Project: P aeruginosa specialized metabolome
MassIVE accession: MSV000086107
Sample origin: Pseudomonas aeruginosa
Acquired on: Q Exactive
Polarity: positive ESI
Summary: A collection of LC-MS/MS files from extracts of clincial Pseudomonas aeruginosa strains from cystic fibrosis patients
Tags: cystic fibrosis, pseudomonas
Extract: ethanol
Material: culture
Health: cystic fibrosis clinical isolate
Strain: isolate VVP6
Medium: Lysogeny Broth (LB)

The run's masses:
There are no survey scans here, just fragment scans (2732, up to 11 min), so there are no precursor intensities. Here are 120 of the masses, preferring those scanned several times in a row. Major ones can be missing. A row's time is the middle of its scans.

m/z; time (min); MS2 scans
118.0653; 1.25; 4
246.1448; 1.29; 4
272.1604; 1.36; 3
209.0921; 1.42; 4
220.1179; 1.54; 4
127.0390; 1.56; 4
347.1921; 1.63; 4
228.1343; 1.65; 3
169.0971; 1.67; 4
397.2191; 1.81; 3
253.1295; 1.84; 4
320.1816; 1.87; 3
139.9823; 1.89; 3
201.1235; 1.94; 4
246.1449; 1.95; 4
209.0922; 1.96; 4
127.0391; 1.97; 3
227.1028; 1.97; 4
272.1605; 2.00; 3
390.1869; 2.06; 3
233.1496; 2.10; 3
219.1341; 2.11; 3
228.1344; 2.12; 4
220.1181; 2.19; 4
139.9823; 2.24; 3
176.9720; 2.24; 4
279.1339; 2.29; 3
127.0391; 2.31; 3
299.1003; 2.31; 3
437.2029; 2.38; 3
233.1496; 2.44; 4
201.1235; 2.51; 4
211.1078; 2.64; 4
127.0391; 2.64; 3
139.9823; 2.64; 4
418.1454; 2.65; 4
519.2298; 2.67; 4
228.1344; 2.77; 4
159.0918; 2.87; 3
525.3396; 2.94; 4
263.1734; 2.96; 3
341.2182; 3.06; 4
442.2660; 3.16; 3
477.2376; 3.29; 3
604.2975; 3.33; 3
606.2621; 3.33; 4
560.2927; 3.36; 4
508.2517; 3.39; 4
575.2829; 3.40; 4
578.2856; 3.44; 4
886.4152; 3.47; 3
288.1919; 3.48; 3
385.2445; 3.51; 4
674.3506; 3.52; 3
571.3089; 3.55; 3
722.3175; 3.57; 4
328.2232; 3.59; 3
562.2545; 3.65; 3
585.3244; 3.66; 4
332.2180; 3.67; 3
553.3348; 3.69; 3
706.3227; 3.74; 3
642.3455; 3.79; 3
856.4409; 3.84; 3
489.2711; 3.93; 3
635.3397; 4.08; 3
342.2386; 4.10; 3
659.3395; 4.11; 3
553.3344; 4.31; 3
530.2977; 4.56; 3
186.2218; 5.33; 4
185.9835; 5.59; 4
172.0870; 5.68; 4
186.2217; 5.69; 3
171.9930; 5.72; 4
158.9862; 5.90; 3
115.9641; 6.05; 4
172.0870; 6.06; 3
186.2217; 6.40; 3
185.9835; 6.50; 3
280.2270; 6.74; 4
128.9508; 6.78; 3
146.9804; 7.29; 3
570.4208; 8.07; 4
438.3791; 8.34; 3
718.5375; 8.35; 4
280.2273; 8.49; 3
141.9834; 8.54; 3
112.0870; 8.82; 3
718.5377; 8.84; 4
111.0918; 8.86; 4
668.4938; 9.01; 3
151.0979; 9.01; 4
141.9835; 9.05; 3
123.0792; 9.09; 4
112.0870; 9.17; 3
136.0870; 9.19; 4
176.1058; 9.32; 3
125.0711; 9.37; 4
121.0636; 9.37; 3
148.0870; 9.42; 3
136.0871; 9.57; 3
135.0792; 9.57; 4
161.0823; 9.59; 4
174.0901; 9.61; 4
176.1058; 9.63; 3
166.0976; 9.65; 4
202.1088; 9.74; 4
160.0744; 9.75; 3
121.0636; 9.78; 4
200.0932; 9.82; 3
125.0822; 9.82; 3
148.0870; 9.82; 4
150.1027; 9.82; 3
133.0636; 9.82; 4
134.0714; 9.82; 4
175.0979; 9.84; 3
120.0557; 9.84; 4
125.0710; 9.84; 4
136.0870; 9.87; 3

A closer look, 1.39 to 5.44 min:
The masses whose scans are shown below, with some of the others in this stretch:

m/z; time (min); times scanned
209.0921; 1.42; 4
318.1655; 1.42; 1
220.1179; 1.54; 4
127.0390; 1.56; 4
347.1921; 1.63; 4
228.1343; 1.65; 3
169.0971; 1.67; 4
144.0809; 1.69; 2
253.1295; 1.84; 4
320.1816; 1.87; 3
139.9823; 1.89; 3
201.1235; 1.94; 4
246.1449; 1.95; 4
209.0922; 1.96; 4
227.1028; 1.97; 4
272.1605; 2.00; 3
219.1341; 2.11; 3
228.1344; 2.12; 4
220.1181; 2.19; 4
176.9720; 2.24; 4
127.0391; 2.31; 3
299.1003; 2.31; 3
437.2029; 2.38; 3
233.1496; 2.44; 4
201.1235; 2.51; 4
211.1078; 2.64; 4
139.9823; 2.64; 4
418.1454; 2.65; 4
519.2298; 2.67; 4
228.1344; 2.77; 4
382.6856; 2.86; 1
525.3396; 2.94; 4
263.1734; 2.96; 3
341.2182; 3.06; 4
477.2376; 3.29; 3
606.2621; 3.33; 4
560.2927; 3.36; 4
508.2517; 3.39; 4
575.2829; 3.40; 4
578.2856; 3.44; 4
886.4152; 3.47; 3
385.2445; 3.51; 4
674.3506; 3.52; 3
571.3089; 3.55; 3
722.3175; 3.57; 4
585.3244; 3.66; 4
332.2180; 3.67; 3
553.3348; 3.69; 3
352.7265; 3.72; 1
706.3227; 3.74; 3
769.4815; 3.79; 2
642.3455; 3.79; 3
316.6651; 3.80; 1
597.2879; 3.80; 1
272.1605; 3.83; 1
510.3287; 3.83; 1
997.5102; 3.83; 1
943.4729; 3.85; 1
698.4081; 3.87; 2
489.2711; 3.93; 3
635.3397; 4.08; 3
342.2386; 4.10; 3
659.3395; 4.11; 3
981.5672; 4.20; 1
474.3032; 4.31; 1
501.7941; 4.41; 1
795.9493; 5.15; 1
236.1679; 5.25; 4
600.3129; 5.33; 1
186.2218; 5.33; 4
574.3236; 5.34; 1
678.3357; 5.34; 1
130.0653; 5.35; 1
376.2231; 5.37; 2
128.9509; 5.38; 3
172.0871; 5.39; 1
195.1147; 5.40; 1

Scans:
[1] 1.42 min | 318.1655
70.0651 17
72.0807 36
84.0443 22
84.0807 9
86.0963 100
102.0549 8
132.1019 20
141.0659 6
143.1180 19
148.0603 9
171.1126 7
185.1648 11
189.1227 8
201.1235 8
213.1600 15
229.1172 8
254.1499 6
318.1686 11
Tentatively Leu-Gly-Glu, CC(C)CC(N)C(=O)NCC(=O)NC(CCC(=O)O)C(=O)O or a related isomer (C13H23N3O6, [M+H]+). Estimated probability 0.51.
Peak formulas, by exact mass: 70.0651 C4H8N+; 72.0807 C4H10N+; 84.0443 C4H6NO+; 84.0807 C5H10N+; 86.0963 C5H12N+; 102.0549 C4H8NO2+; 132.1019 C6H14NO2+; 141.0659 C6H9N2O2+; 143.1180 C7H15N2O+; 148.0603 C5H10NO4+; 171.1126 C8H15N2O2+; 185.1648 C10H21N2O+; 189.1227 C8H17N2O3+; 201.1235 C9H17N2O3+; 213.1600 C11H21N2O2+; 229.1172 C10H17N2O4+ (C3H7NO2 lost); 254.1499 C12H20N3O3+ (CH2O2 + H2O lost); 318.1686 C13H24N3O6+ (precursor)

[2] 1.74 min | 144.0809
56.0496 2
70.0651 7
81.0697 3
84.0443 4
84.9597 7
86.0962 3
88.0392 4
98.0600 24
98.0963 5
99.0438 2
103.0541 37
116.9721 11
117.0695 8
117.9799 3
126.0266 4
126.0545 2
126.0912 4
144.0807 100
Best ion formula, uncertain: C10H10N+.

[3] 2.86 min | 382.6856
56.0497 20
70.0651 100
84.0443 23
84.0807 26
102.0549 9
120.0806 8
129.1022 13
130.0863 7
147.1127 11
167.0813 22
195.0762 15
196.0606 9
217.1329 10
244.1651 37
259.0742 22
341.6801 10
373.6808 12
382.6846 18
Small ions: 167.0813 C8H11N2O2+, 147.1127 C6H15N2O2+, 130.0863 C6H12NO2+, 129.1022 C6H13N2O+, 120.0806 C8H10N+, 102.0549 C4H8NO2+, 84.0807 C5H10N+, 84.0443 C4H6NO+, 70.0651 C4H8N+, 56.0497 C3H6N+. Possible markers: 84.0807 (lysine or pipecolate immonium), 84.0443 (glutamate or glutamine fragment), 70.0651 (proline immonium).

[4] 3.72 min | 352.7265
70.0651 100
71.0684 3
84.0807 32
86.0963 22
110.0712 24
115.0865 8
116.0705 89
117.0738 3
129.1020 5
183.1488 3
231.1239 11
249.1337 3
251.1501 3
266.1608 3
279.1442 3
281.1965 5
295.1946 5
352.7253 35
Small ions: 116.0705 C5H10NO2+, 115.0865 C5H11N2O+, 110.0712 C5H8N3+, 86.0963 C5H12N+, 84.0807 C5H10N+, 70.0651 C4H8N+. Possible markers: 110.0712 (histidine immonium), 86.0963 (leucine or isoleucine immonium), 84.0807 (lysine or pipecolate immonium).

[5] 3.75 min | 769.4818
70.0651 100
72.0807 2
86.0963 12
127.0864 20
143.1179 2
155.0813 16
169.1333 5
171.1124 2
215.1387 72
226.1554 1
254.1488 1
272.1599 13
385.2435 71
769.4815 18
Best ion formula, uncertain: C36H65N8O10+. Estimated probability 0.77.
Peak formulas, by exact mass: 70.0651 C4H8N+; 86.0963 C5H12N+; 127.0864 C6H11N2O+; 155.0813 C7H11N2O2+; 169.1333 C9H17N2O+; 215.1387 C10H19N2O3+; 272.1599 C12H22N3O4+; 769.4815 C36H65N8O10+ (precursor)

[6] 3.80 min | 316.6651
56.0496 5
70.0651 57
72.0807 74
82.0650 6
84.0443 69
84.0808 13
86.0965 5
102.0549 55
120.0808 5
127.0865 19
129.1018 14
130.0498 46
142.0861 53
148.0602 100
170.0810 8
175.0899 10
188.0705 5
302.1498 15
Small ions: 102.0549 C4H8NO2+, 86.0965 C5H12N+, 84.0808 C5H10N+, 84.0443 C4H6NO+, 82.0650 C5H8N+, 72.0807 C4H10N+, 70.0651 C4H8N+. Possible markers: 84.0443 (glutamate or glutamine fragment), 70.0651 (proline immonium).

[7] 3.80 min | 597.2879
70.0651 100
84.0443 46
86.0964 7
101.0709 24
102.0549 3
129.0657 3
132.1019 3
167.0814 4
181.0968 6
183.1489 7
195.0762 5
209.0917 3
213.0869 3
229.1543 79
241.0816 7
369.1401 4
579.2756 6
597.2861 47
Likely formula C26H40N6O10 ([M+H]+, ion C26H41N6O10+). Estimated probability 0.82.
Peak formulas, by exact mass: 70.0651 C4H8N+; 84.0443 C4H6NO+; 86.0964 C5H12N+; 101.0709 C4H9N2O+; 181.0968 C9H13N2O2+; 183.1489 C10H19N2O+; 195.0762 C9H11N2O3+; 229.1543 C11H21N2O3+; 241.0816 C10H13N2O5+; 369.1401 C15H21N4O7+; 579.2756 C26H39N6O9+ (H2O lost); 597.2861 C26H41N6O10+ (precursor)

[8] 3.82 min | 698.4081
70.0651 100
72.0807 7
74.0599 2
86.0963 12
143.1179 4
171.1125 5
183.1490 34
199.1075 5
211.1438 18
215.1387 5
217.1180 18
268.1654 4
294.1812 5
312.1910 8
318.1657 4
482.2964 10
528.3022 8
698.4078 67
Likely formula C32H55N7O10 ([M+H]+, ion C32H56N7O10+). Estimated probability 0.83.
Peak formulas, by exact mass: 70.0651 C4H8N+; 72.0807 C4H10N+; 86.0963 C5H12N+; 143.1179 C7H15N2O+; 171.1125 C8H15N2O2+; 183.1490 C10H19N2O+; 199.1075 C9H15N2O3+; 211.1438 C11H19N2O2+; 215.1387 C10H19N2O3+; 217.1180 C9H17N2O4+; 268.1654 C13H22N3O3+; 294.1812 C15H24N3O3+; 312.1910 C15H26N3O4+; 318.1657 C13H24N3O6+; 528.3022 C24H42N5O8+; 698.4078 C32H56N7O10+ (precursor)

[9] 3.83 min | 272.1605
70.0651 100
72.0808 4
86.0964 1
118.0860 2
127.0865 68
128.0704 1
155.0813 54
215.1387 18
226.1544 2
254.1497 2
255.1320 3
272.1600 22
Tentatively Gly-Pro-Val, CC(C)C(NC(=O)C1CCCN1C(=O)CN)C(=O)O or a related isomer (C12H21N3O4, [M+H]+). Estimated probability 0.68.
Peak formulas, by exact mass: 70.0651 C4H8N+; 72.0808 C4H10N+; 127.0865 C6H11N2O+; 155.0813 C7H11N2O2+; 215.1387 C10H19N2O3+ (C2H3NO lost); 272.1600 C12H22N3O4+ (precursor)

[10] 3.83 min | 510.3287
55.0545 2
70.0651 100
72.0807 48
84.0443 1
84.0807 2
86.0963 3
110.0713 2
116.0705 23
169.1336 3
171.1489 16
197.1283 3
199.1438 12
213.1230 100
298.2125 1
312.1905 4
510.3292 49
Likely CC(C)C(N)C(=O)NC(C(=O)NC(C(=O)N1CCCC1C(=O)N1CCCC1C(=O)O)C(C)C)C(C)C or a close isomer (C25H43N5O6, [M+H]+). Estimated probability 0.80.
Peak formulas, by exact mass: 70.0651 C4H8N+; 72.0807 C4H10N+; 116.0705 C5H10NO2+; 171.1489 C9H19N2O+; 199.1438 C10H19N2O2+; 213.1230 C10H17N2O3+; 510.3292 C25H44N5O6+ (precursor)

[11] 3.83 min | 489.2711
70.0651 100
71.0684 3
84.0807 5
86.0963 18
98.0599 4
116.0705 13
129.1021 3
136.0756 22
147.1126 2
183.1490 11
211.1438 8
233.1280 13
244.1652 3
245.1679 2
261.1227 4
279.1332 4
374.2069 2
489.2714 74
Tentatively CC(C)CC(N)C(=O)N1CCCC1C(=O)NC(Cc1ccc(O)cc1)C(=O)N1CCCC1C(=O)O or a related isomer (C25H36N4O6, [M+H]+). Estimated probability 0.65. Class: Polypeptides.
Peak formulas, by exact mass: 70.0651 C4H8N+; 84.0807 C5H10N+; 86.0963 C5H12N+; 98.0599 C5H8NO+; 116.0705 C5H10NO2+; 136.0756 C8H10NO+; 183.1490 C10H19N2O+; 211.1438 C11H19N2O2+; 233.1280 C13H17N2O2+; 489.2714 C25H37N4O6+ (precursor)

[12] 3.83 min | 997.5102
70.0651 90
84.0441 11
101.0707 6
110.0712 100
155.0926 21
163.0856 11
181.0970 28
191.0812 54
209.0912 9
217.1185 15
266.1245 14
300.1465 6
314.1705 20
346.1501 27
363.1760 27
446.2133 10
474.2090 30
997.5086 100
Best ion formula, uncertain: C46H69N12O13+. Estimated probability 0.76.
Peak formulas, by exact mass: 70.0651 C4H8N+; 84.0441 C4H6NO+; 101.0707 C4H9N2O+; 110.0712 C5H8N3+; 155.0926 C6H11N4O+; 163.0856 C9H11N2O+; 181.0970 C9H13N2O2+; 191.0812 C10H11N2O2+; 209.0912 C10H13N2O3+; 266.1245 C11H16N5O3+; 314.1705 C14H24N3O5+; 363.1760 C15H27N2O8+; 997.5086 C46H69N12O13+ (precursor)

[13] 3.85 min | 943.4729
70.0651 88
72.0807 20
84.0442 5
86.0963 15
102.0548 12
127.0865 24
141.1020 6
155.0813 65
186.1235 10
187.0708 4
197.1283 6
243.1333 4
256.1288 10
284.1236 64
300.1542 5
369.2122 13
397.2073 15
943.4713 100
Likely formula C40H66N10O16 ([M+H]+, ion C40H67N10O16+). Estimated probability 0.74.
Peak formulas, by exact mass: 70.0651 C4H8N+; 72.0807 C4H10N+; 84.0442 C4H6NO+; 86.0963 C5H12N+; 102.0548 C4H8NO2+; 127.0865 C6H11N2O+; 141.1020 C7H13N2O+; 155.0813 C7H11N2O2+; 186.1235 C8H16N3O2+; 187.0708 C7H11N2O4+; 197.1283 C10H17N2O2+; 243.1333 C11H19N2O4+; 256.1288 C11H18N3O4+; 284.1236 C12H18N3O5+; 300.1542 C13H22N3O5+; 943.4713 C40H67N10O16+ (precursor)

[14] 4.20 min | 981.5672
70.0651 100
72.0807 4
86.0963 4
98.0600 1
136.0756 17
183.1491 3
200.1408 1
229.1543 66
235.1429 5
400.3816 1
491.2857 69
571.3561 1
Best ion formula, uncertain: C50H77N8O12+. Estimated probability 0.81.
Peak formulas, by exact mass: 70.0651 C4H8N+; 72.0807 C4H10N+; 86.0963 C5H12N+; 136.0756 C8H10NO+; 229.1543 C11H21N2O3+

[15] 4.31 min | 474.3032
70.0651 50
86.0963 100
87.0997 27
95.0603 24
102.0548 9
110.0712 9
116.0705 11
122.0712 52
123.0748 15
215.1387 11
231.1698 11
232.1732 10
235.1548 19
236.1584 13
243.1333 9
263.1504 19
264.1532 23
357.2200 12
Small ions: 122.0712 C6H8N3+, 116.0705 C5H10NO2+, 110.0712 C5H8N3+, 102.0548 C4H8NO2+, 95.0603 C5H7N2+, 86.0963 C5H12N+, 70.0651 C4H8N+. Possible markers: 86.0963 (leucine or isoleucine immonium), 70.0651 (proline immonium).

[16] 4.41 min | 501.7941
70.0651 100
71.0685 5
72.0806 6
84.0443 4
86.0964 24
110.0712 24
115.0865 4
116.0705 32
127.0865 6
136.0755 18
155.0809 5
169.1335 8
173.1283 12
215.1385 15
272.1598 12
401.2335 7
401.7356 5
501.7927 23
Small ions: 173.1283 C8H17N2O2+, 169.1335 C9H17N2O+, 155.0809 C7H11N2O2+, 136.0755 C8H10NO+, 127.0865 C6H11N2O+, 116.0705 C5H10NO2+, 110.0712 C5H8N3+, 86.0964 C5H12N+, 72.0806 C4H10N+, 70.0651 C4H8N+. Possible markers: 136.0755 (tyrosine immonium), 110.0712 (histidine immonium), 86.0964 (leucine or isoleucine immonium).

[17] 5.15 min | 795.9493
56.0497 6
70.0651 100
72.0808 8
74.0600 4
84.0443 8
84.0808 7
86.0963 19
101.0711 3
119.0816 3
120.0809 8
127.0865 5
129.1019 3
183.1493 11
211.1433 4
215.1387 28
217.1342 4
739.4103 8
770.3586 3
Small ions: 120.0809 C8H10N+, 86.0963 C5H12N+, 84.0808 C5H10N+, 84.0443 C4H6NO+, 72.0808 C4H10N+, 70.0651 C4H8N+, 56.0497 C3H6N+. Possible markers: 86.0963 (leucine or isoleucine immonium), 70.0651 (proline immonium).

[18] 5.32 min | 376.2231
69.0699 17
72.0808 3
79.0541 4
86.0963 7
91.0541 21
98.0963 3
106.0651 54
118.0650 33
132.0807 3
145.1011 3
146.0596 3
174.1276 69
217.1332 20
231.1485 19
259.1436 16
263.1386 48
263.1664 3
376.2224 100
Best ion formula, uncertain: C20H30N3O4+. Estimated probability 0.88.
Peak formulas, by exact mass: 69.0699 C5H9+; 72.0808 C4H10N+; 79.0541 C6H7+; 86.0963 C5H12N+; 91.0541 C7H7+; 106.0651 C7H8N+; 118.0650 C8H8N+; 132.0807 C9H10N+; 174.1276 C12H16N+; 217.1332 C13H17N2O+; 231.1485 C14H19N2O+; 259.1436 C15H19N2O2+; 263.1386 C14H19N2O3+; 376.2224 C20H30N3O4+ (precursor)

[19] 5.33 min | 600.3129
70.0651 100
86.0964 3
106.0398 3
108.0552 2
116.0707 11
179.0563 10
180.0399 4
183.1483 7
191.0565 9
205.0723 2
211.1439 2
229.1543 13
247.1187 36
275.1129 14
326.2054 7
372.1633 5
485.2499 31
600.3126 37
Best ion formula, uncertain: C29H42N7O7+. Estimated probability 0.57.
Peak formulas, by exact mass: 70.0651 C4H8N+; 116.0707 C5H10NO2+; 179.0563 C7H7N4O2+; 183.1483 C10H19N2O+; 191.0565 C8H7N4O2+; 229.1543 C11H21N2O3+; 247.1187 C12H15N4O2+; 485.2499 C24H33N6O5+; 600.3126 C29H42N7O7+ (precursor)

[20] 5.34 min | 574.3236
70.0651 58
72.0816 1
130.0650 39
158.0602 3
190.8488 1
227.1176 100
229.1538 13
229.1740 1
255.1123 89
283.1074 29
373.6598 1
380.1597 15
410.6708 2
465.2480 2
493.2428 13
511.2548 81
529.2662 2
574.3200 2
Small ions: 130.0650 C9H8N+, 70.0651 C4H8N+. Possible markers: 130.0650 (indole methylene), 70.0651 (proline immonium).

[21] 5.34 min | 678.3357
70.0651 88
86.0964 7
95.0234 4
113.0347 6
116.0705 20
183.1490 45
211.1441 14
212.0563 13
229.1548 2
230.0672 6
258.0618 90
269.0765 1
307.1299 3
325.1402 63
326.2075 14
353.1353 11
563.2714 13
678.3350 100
Small ions: 116.0705 C5H10NO2+, 113.0347 C4H5N2O2+, 86.0964 C5H12N+, 70.0651 C4H8N+. Possible markers: 70.0651 (proline immonium).

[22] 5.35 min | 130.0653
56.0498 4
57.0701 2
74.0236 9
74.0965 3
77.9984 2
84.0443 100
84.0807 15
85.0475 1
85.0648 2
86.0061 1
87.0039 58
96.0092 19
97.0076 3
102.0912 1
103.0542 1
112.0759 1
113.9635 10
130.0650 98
Best ion formula, uncertain: C9H8N+. May be an in-source fragment. Much of the strong signal is not assigned to this ion.

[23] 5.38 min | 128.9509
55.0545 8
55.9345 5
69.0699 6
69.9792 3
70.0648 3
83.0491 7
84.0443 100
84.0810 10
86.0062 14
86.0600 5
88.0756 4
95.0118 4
Not annotated.

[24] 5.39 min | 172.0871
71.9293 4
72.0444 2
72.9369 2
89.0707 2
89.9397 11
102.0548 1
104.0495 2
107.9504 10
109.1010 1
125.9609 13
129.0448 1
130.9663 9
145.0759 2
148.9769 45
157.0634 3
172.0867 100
Reads as inorganic or metal-containing ion. Estimated probability 0.80.

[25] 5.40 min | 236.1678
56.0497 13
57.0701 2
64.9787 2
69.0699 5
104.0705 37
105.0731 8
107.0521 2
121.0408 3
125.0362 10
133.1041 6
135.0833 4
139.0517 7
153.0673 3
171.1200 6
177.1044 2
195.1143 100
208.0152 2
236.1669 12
Small ions: 104.0705 C4H10NO2+.

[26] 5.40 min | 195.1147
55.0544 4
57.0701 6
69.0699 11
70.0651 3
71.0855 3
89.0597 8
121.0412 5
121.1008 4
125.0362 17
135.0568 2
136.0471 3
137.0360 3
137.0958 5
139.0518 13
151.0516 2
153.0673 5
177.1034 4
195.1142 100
Losses from the precursor: H2O to 177.1034, C3H6 to 153.0673, C4H8 to 139.0518. Small ions: 121.1008 C9H13+, 89.0597 C4H9O2+, 71.0855 C5H11+, 69.0699 C5H9+, 57.0701 C4H9+, 55.0544 C4H7+. Possible markers: 89.0597 (polyethylene glycol unit).

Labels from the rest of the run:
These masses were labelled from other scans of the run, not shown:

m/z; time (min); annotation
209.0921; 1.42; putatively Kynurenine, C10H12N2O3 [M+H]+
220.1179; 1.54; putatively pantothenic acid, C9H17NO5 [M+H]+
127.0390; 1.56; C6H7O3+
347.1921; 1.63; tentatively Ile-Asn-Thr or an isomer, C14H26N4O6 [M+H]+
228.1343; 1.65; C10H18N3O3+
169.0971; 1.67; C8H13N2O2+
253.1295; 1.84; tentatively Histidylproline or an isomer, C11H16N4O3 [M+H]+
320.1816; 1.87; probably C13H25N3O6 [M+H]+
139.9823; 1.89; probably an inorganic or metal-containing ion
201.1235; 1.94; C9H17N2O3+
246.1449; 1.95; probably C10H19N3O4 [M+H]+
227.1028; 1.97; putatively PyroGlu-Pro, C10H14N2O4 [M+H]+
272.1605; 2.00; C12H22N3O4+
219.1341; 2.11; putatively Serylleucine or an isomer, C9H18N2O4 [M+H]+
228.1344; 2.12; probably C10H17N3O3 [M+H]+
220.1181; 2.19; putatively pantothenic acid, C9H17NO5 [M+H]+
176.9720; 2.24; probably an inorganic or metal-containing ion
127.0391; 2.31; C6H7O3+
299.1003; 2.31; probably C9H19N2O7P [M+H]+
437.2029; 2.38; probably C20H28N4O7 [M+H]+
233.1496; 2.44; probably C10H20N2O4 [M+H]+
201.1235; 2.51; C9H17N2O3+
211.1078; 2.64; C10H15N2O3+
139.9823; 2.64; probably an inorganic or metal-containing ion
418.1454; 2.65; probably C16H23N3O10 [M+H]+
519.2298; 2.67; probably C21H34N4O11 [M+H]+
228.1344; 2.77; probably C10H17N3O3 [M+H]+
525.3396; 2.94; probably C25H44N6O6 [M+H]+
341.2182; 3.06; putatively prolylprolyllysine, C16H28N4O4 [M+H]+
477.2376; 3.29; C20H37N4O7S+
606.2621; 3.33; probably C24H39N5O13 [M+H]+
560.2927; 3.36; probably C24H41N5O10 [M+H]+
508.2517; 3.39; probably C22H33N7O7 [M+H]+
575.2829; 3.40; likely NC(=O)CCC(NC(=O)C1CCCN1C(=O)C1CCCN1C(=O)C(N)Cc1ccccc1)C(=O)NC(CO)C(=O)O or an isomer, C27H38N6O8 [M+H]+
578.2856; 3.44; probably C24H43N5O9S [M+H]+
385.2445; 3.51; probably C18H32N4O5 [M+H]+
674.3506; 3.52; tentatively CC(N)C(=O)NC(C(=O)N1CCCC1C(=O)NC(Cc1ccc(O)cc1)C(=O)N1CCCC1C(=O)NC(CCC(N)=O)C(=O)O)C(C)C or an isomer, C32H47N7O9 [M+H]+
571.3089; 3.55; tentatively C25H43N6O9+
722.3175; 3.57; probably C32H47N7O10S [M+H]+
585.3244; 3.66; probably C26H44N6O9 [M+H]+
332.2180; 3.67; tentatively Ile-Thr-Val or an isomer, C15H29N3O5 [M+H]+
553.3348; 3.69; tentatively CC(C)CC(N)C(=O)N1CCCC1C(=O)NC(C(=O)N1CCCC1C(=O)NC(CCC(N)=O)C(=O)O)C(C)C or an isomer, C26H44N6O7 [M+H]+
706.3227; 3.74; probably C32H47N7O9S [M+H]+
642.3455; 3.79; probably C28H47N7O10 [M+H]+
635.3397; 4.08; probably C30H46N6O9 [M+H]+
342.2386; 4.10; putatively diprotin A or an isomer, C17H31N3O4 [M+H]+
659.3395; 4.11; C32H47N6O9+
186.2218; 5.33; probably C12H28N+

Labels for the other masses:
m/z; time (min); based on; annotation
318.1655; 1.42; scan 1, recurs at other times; tentatively Leu-Gly-Glu or an isomer, C13H23N3O6 [M+H]+ (perhaps background, or a peak's tail)
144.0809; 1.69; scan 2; tentatively C10H10N+
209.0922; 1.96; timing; probably [M+H-H2O]+ of the molecule that gives 227.1028 (putatively PyroGlu-Pro)
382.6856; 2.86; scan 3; unassigned
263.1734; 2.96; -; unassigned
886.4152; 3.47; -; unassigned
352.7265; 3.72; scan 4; unassigned
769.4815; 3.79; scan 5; tentatively C36H65N8O10+
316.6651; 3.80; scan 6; unassigned
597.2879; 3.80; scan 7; probably C26H40N6O10 [M+H]+
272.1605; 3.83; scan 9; tentatively Gly-Pro-Val or an isomer, C12H21N3O4 [M+H]+
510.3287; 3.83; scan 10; likely CC(C)C(N)C(=O)NC(C(=O)NC(C(=O)N1CCCC1C(=O)N1CCCC1C(=O)O)C(C)C)C(C)C or an isomer, C25H43N5O6 [M+H]+
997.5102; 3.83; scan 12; tentatively C46H69N12O13+
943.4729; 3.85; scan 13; probably C40H66N10O16 [M+H]+
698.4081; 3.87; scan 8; probably C32H55N7O10 [M+H]+
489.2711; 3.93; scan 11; tentatively CC(C)CC(N)C(=O)N1CCCC1C(=O)NC(Cc1ccc(O)cc1)C(=O)N1CCCC1C(=O)O or an isomer, C25H36N4O6 [M+H]+
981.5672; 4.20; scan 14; tentatively C50H77N8O12+
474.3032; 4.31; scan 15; unassigned
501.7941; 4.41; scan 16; unassigned
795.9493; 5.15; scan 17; unassigned
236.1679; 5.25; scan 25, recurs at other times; unassigned (perhaps background, or a peak's tail)
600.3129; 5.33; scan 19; tentatively C29H42N7O7+
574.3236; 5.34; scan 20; unassigned
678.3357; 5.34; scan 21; unassigned
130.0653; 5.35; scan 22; tentatively C9H8N+ (the spectrum may be mixed)
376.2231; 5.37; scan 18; tentatively C20H30N3O4+
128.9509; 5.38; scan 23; unassigned
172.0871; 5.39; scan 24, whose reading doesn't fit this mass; unassigned
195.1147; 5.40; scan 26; unassigned

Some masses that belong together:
- At 1.97 min, 2 masses probably come from one molecule, putatively PyroGlu-Pro (C10H14N2O4): 227.1028 [M+H]+ and 209.0922 [M+H-H2O]+.